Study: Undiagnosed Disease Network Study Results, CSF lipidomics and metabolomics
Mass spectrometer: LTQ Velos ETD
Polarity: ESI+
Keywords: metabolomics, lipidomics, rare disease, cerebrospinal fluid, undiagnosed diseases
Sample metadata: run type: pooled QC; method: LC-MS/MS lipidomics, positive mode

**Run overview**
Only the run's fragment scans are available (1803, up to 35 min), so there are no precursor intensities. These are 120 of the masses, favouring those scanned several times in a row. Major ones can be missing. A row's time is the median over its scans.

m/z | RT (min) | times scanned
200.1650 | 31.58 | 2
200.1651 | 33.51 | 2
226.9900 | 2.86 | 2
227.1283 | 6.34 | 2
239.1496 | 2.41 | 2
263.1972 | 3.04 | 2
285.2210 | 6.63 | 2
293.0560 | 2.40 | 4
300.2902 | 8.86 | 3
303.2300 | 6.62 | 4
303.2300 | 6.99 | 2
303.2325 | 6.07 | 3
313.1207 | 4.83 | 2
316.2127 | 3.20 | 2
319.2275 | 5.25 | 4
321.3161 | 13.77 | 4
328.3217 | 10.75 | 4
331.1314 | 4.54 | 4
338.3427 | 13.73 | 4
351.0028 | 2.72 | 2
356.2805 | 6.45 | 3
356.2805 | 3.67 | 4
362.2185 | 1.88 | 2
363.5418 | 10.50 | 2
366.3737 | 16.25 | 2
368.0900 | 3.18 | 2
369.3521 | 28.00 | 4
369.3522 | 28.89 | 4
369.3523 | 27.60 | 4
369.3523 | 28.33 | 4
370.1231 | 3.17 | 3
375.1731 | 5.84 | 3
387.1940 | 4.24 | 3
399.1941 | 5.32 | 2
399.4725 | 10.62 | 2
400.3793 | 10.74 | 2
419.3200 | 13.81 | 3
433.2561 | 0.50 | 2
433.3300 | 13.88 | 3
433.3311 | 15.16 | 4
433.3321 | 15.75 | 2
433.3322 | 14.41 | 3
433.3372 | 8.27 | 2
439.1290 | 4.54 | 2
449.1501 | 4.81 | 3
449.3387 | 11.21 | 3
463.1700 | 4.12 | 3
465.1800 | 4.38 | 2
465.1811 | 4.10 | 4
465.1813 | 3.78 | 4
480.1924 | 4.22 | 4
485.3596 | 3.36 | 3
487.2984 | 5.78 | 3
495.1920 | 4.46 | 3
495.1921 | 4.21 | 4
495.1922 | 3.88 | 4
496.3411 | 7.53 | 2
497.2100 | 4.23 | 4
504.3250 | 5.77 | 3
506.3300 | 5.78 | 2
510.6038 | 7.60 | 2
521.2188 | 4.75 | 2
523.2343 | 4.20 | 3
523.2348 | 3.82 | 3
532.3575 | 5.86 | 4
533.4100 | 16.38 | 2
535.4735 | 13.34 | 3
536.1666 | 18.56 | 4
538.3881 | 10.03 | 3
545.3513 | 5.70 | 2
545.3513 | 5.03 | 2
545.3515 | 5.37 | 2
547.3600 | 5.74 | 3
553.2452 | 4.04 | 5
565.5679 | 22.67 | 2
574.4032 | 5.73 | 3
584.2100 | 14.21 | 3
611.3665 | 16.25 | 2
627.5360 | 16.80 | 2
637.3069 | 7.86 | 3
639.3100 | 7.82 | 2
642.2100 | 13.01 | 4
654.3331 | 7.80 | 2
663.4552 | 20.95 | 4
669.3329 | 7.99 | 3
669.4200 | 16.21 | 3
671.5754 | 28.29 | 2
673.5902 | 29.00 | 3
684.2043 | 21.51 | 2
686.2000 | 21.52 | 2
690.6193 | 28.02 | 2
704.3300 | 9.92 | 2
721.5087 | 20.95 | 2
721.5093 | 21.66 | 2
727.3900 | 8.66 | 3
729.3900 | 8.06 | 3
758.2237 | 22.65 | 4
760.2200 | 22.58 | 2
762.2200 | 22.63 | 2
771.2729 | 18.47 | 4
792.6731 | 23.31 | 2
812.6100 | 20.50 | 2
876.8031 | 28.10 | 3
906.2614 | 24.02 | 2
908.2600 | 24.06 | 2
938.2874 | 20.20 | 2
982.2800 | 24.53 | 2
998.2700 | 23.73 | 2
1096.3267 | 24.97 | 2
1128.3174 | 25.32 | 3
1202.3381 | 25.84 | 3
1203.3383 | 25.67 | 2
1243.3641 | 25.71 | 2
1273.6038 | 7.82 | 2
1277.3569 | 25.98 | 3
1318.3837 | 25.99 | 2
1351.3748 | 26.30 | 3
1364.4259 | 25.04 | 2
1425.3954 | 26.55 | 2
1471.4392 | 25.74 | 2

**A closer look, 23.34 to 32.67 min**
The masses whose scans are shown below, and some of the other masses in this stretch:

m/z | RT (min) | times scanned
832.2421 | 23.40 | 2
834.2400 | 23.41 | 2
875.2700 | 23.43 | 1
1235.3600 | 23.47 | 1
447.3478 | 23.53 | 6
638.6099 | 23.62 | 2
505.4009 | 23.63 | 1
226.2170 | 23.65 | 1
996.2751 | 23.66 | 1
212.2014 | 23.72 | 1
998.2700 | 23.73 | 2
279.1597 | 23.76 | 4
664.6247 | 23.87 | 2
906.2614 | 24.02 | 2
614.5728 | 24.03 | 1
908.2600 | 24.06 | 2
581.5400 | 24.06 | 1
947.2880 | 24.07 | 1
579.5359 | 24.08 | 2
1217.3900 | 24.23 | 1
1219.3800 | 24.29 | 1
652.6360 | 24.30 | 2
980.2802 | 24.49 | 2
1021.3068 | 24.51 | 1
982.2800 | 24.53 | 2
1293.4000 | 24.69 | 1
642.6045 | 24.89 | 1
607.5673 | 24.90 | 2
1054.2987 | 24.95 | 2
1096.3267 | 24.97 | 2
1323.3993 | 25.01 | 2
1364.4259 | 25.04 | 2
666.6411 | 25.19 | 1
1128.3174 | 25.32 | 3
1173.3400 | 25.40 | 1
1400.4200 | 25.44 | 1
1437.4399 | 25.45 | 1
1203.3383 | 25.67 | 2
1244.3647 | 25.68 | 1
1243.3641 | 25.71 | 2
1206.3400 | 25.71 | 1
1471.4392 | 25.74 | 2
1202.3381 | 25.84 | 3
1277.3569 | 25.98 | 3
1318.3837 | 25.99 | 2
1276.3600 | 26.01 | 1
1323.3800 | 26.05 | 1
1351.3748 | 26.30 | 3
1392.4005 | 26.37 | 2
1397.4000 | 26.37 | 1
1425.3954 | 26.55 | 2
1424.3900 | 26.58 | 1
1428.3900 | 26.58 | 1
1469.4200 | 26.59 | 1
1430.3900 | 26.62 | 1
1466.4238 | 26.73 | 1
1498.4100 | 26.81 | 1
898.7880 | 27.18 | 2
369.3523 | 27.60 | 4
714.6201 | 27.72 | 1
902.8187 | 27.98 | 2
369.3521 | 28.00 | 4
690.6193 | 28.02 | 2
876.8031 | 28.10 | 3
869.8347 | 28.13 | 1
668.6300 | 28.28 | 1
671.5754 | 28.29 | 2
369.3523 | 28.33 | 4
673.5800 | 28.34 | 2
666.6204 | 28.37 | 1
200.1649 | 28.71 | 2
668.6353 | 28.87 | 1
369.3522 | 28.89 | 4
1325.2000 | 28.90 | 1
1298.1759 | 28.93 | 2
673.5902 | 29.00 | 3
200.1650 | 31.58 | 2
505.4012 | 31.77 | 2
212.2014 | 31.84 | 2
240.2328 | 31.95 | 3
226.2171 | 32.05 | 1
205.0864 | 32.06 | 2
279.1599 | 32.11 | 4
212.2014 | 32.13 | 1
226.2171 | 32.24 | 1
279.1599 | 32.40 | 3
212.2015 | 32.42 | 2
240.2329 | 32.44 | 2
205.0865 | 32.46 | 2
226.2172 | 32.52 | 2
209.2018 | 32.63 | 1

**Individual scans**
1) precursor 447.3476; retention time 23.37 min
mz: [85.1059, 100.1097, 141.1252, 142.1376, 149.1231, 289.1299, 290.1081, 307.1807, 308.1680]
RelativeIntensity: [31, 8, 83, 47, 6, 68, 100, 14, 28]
Tentative composition C28H47O4+. This scan alone may not settle the call. Much of the strong signal is not assigned to this ion.

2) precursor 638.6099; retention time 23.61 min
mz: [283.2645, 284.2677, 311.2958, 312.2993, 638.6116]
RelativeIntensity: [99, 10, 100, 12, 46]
Tentative composition C40H80NO4+.
Peak assignments:
- 283.2645 = C18H35O2+
- 311.2958 = C20H39O2+
- 638.6116 = C40H80NO4+ precursor

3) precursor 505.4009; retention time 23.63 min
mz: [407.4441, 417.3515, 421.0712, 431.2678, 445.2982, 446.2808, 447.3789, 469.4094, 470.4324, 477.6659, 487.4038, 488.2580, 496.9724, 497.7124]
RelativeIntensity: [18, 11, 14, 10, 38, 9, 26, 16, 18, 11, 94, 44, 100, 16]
Tentative composition C30H53N2O4+. This scan alone may not settle the call.

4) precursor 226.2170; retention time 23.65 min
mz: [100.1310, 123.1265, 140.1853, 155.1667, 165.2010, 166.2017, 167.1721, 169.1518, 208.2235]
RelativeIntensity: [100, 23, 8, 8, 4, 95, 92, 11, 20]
Tentative composition C14H28NO+. This scan alone may not settle the call.

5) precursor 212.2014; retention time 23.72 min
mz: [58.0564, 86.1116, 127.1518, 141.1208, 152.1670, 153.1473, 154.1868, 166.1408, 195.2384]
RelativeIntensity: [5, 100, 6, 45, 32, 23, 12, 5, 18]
Tentative composition C13H26NO+. This scan alone may not settle the call.

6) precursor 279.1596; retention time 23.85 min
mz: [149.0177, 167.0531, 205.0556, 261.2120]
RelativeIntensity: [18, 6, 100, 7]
Tentative composition C16H23O4+. This scan alone may not settle the call. Much of the strong signal is not assigned to this ion.

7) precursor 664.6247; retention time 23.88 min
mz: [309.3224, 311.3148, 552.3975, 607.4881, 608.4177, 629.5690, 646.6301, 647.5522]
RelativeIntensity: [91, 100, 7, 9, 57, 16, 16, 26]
The ion is C42H82NO4+. This scan alone may not settle the call. Much of the strong signal is not assigned to this ion.

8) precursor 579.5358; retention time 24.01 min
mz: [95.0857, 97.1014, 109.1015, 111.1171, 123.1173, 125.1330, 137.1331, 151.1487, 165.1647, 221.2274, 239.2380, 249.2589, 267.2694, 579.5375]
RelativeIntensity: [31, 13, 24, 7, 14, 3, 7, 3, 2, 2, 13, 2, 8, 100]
Tentative composition C37H71O4+.
Peak assignments:
- 95.0857 = C7H11+
- 97.1014 = C7H13+
- 109.1015 = C8H13+
- 111.1171 = C8H15+
- 123.1173 = C9H15+
- 125.1330 = C9H17+
- 137.1331 = C10H17+
- 151.1487 = C11H19+
- 165.1647 = C12H21+
- 221.2274 = C16H29+
- 239.2380 = C16H31O+
- 249.2589 = C18H33+
- 267.2694 = C18H35O+
- 579.5375 = C37H71O4+ precursor

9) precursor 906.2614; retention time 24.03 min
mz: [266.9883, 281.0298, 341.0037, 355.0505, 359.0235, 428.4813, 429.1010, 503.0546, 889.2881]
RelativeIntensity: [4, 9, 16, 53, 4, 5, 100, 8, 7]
Likely siloxane background ion. This scan alone may not settle the call.

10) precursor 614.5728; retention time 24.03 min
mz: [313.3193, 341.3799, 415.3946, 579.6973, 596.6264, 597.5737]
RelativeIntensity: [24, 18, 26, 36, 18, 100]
Tentative composition C37H76NO5+.
Peak assignments:
- 341.3799 = C23H49O+

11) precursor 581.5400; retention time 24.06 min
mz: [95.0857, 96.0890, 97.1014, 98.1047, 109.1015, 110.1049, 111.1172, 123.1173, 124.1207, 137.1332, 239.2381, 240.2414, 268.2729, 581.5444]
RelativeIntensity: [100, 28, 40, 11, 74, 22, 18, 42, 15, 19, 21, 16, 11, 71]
Fragments with one fitting formula: 137.1332 C10H17+, 123.1173 C9H15+, 111.1172 C8H15+, 109.1015 C8H13+, 97.1014 C7H13+, 95.0857 C7H11+.

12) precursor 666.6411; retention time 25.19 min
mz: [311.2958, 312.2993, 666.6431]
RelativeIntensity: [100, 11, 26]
Tentatively dimethylbis[2-(octadecanoyloxy)ethyl]azanium, CCCCCCCCCCCCCCCCCC(=O)OCC[N+](C)(C)CCOC(=O)CCCCCCCCCCCCCCCCC or a related isomer (C42H84NO4, [M]+). Class: Fatty Acyls.
Peak assignments:
- 311.2958 = C20H39O2+
- 666.6431 = C42H84NO4+ precursor

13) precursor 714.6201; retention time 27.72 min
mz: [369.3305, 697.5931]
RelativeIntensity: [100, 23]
Tentative composition C49H80NO2+. This scan alone may not settle the call. Much of the strong signal is not assigned to this ion.

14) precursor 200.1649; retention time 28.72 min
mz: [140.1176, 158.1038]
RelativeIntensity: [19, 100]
Tentative composition C11H22NO2+. Much of the strong signal is not assigned to this ion.

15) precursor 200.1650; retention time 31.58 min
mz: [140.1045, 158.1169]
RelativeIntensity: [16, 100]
C11H22NO2+; most likely C11H21NO2 as [M+H]+. No structure assigned.
Peak assignments:
- 158.1169 = C8H16NO2+ (C3H6 lost)

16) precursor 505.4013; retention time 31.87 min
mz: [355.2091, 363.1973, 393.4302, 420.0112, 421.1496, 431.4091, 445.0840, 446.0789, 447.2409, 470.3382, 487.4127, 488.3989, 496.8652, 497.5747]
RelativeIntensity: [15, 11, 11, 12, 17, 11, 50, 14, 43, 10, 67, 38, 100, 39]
Tentative composition C30H53N2O4+. This scan alone may not settle the call.

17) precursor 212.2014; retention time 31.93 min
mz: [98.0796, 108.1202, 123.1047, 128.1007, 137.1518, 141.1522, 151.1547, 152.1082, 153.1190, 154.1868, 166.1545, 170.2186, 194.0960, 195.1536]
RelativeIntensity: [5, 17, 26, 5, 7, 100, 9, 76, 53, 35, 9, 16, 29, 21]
Tentative composition C13H26NO+.

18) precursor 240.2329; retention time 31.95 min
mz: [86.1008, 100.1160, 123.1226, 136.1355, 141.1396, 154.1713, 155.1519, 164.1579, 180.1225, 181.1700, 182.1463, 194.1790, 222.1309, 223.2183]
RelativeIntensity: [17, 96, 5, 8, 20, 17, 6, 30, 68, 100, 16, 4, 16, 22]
Tentative composition C15H30NO+. This scan alone may not settle the call.

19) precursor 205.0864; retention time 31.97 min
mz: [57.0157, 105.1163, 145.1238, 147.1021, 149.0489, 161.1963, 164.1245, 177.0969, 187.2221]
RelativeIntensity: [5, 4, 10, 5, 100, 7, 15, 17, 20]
The ion is C12H13O3+. This scan alone may not settle the call. Much of the strong signal is not assigned to this ion.

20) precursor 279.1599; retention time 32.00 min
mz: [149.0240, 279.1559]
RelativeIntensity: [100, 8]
C16H23O4+; most likely C16H22O4 as [M+H]+. No structure assigned. Class: Benzene and substituted derivatives.
Structure candidates for C16H22O4 [M+H]+, most likely first:
- Dibutyl phthalate, CCCCOC(=O)c1ccccc1C(=O)OCCCC (0.34)
- Diisobutyl phthalate, CC(C)COC(=O)c1ccccc1C(=O)OCC(C)C (0.05)
- Octyl hydrogen phthalate, CCCCCCCCOC(=O)c1ccccc1C(=O)O (0.05)
- none of these (0.56)
Peak assignments:
- 149.0240 = C8H5O3+ (C8H18O lost)

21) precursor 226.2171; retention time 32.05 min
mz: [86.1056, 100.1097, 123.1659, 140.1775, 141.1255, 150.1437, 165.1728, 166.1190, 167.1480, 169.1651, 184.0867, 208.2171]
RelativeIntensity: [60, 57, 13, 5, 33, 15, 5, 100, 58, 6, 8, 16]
Tentative composition C14H28NO+. This scan alone may not settle the call.

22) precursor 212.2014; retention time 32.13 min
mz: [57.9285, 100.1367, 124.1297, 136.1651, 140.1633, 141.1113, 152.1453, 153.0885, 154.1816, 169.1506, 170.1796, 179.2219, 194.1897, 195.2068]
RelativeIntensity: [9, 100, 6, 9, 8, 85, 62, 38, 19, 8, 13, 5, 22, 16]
Tentative composition C13H26NO+.

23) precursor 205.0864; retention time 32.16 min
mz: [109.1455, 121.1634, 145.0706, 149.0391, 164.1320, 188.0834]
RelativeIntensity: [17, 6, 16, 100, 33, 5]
Tentative composition C12H13O3+.

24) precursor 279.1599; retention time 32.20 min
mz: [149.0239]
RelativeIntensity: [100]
Tentatively Dibutyl phthalate, CCCCOC(=O)c1ccccc1C(=O)OCCCC or a related isomer (C16H22O4, [M+H]+).
Peak assignments:
- 149.0239 = C8H5O3+ (C8H18O lost)

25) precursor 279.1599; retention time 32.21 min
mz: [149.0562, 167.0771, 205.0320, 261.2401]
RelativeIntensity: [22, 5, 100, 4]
The ion is C16H23O4+. This scan alone may not settle the call. Much of the strong signal is not assigned to this ion.

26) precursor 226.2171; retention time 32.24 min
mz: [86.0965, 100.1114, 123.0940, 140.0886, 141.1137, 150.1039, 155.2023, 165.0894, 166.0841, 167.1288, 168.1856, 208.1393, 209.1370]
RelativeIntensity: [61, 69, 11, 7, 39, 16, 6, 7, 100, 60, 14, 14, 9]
Tentative composition C14H28NO+.

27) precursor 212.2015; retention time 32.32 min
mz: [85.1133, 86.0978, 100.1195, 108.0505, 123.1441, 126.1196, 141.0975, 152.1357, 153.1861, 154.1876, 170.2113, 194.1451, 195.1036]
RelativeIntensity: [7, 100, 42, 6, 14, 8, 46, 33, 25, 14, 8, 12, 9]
Tentative composition C13H26NO+.

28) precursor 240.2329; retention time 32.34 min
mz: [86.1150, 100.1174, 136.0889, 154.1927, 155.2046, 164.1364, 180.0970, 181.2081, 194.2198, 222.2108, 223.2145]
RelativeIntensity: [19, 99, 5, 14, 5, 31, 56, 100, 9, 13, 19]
Tentative composition C15H30NO+. This scan alone may not settle the call.

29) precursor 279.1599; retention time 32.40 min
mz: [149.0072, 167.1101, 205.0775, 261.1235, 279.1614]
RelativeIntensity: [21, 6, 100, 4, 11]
The ion is C16H23O4+. This scan alone may not settle the call. Much of the strong signal is not assigned to this ion.

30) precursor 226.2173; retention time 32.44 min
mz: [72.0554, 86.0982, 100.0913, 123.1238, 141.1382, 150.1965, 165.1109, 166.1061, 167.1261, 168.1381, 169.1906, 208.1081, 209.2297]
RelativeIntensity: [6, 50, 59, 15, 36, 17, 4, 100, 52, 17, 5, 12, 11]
Tentative composition C14H28NO+. This scan alone may not settle the call.

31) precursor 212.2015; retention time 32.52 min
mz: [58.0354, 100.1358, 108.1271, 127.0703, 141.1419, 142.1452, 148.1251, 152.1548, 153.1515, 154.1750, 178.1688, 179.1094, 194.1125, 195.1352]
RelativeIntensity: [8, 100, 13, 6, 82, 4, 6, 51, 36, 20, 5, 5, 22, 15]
Tentative composition C13H26NO+. This scan alone may not settle the call.

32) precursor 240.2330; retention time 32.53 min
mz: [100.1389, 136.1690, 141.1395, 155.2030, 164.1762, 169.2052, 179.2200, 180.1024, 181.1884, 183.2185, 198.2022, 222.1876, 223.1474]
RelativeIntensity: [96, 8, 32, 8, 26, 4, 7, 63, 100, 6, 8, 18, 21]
Tentative composition C15H30NO+. This scan alone may not settle the call.

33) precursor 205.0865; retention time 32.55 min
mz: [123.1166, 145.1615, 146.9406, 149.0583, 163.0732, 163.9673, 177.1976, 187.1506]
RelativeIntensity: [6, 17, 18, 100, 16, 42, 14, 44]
Tentative composition C12H13O3+. This scan alone may not settle the call.

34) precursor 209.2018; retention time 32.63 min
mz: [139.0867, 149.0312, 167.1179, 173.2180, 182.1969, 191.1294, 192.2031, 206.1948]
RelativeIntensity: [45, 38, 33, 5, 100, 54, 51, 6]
Likely siloxane background ion. This scan alone may not settle the call.

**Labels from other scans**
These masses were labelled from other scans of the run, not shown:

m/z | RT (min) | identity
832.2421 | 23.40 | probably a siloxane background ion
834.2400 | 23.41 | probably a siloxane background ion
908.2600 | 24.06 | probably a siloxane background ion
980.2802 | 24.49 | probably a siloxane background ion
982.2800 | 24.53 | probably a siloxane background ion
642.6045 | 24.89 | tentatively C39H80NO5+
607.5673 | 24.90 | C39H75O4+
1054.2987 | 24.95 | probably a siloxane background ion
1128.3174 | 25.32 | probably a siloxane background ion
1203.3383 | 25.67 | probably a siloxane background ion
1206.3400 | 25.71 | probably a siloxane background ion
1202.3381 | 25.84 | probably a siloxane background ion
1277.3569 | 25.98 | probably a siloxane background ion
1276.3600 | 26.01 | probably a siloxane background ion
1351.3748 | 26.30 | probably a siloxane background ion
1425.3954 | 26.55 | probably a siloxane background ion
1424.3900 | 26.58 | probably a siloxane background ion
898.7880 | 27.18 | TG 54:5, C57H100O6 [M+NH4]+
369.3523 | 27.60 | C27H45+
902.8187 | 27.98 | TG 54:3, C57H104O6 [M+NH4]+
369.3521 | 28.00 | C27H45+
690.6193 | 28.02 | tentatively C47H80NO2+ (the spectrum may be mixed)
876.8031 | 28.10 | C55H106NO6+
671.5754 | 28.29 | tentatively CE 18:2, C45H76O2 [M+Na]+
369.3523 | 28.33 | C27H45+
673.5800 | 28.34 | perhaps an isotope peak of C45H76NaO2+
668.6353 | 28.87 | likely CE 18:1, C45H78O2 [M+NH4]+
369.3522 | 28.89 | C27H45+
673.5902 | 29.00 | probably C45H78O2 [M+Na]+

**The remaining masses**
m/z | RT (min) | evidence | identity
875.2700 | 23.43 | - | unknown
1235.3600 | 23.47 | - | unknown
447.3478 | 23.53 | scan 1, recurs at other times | tentatively C28H47O4+ (the spectrum may be mixed) (perhaps background, or a peak's tail)
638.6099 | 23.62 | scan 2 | tentatively C40H80NO4+
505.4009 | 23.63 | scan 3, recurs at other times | tentatively C30H53N2O4+ (perhaps background, or a peak's tail)
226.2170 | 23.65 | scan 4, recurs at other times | tentatively C14H28NO+ (perhaps background, or a peak's tail)
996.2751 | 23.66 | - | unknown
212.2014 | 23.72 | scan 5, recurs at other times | tentatively C13H26NO+ (perhaps background, or a peak's tail)
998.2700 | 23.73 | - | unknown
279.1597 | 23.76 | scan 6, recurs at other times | tentatively C16H23O4+ (the spectrum may be mixed) (perhaps background, or a peak's tail)
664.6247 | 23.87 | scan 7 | probably C42H82NO4+ (the spectrum may be mixed)
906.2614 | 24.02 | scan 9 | probably a siloxane background ion
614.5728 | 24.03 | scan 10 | tentatively C37H76NO5+
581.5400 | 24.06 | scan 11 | unknown
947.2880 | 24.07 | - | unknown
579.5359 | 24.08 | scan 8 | tentatively C37H71O4+
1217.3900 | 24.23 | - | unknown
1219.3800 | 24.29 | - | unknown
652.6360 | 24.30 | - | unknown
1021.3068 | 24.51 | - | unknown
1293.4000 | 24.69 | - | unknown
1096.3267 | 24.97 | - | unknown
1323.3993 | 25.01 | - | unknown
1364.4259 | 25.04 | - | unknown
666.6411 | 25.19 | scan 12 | tentatively dimethylbis[2-(octadecanoyloxy)ethyl]azanium or an isomer, C42H84NO4 [M]+, usually a lab contaminant
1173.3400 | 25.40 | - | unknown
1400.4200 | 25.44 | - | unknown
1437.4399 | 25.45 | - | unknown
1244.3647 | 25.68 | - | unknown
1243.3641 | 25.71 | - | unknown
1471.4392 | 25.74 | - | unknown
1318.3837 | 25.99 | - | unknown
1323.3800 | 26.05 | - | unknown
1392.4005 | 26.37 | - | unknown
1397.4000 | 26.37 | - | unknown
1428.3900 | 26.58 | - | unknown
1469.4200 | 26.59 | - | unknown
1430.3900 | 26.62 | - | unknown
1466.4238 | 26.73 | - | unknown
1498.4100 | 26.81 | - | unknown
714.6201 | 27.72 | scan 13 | tentatively C49H80NO2+ (the spectrum may be mixed)
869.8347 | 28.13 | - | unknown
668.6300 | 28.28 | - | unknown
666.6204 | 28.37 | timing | probably [M+NH4]+ of the molecule that gives 671.5754 (tentatively CE 18:2)
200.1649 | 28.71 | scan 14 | tentatively C11H22NO2+ (the spectrum may be mixed)
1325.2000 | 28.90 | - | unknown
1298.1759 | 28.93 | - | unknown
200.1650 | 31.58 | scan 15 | probably C11H21NO2 [M+H]+
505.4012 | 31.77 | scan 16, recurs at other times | tentatively C30H53N2O4+ (perhaps background, or a peak's tail)
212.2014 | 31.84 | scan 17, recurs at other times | tentatively C13H26NO+ (perhaps background, or a peak's tail)
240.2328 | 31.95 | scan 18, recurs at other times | tentatively C15H30NO+ (perhaps background, or a peak's tail)
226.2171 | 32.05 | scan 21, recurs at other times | tentatively C14H28NO+ (perhaps background, or a peak's tail)
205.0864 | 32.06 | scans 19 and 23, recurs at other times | probably C12H13O3+ (the spectrum may be mixed) (perhaps background, or a peak's tail)
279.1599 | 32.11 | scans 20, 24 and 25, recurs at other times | tentatively Dibutyl phthalate or an isomer, C16H22O4 [M+H]+, usually a lab contaminant (perhaps background, or a peak's tail)
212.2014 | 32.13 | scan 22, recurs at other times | tentatively C13H26NO+ (perhaps background, or a peak's tail)
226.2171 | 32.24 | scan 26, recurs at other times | tentatively C14H28NO+ (perhaps background, or a peak's tail)
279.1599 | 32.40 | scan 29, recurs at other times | probably C16H23O4+ (the spectrum may be mixed) (perhaps background, or a peak's tail)
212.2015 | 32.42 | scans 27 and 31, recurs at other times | tentatively C13H26NO+ (perhaps background, or a peak's tail)
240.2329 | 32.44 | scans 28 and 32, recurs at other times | tentatively C15H30NO+ (perhaps background, or a peak's tail)
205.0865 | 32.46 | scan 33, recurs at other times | tentatively C12H13O3+ (perhaps background, or a peak's tail)
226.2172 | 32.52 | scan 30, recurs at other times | tentatively C14H28NO+ (perhaps background, or a peak's tail)
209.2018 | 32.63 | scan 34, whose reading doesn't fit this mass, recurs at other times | unknown (perhaps background, or a peak's tail)

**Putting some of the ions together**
- At 28.29 min, 2 masses probably come from one molecule, tentatively CE 18:2 (C45H76O2): 671.5754 [M+Na]+ and 666.6204 [M+NH4]+.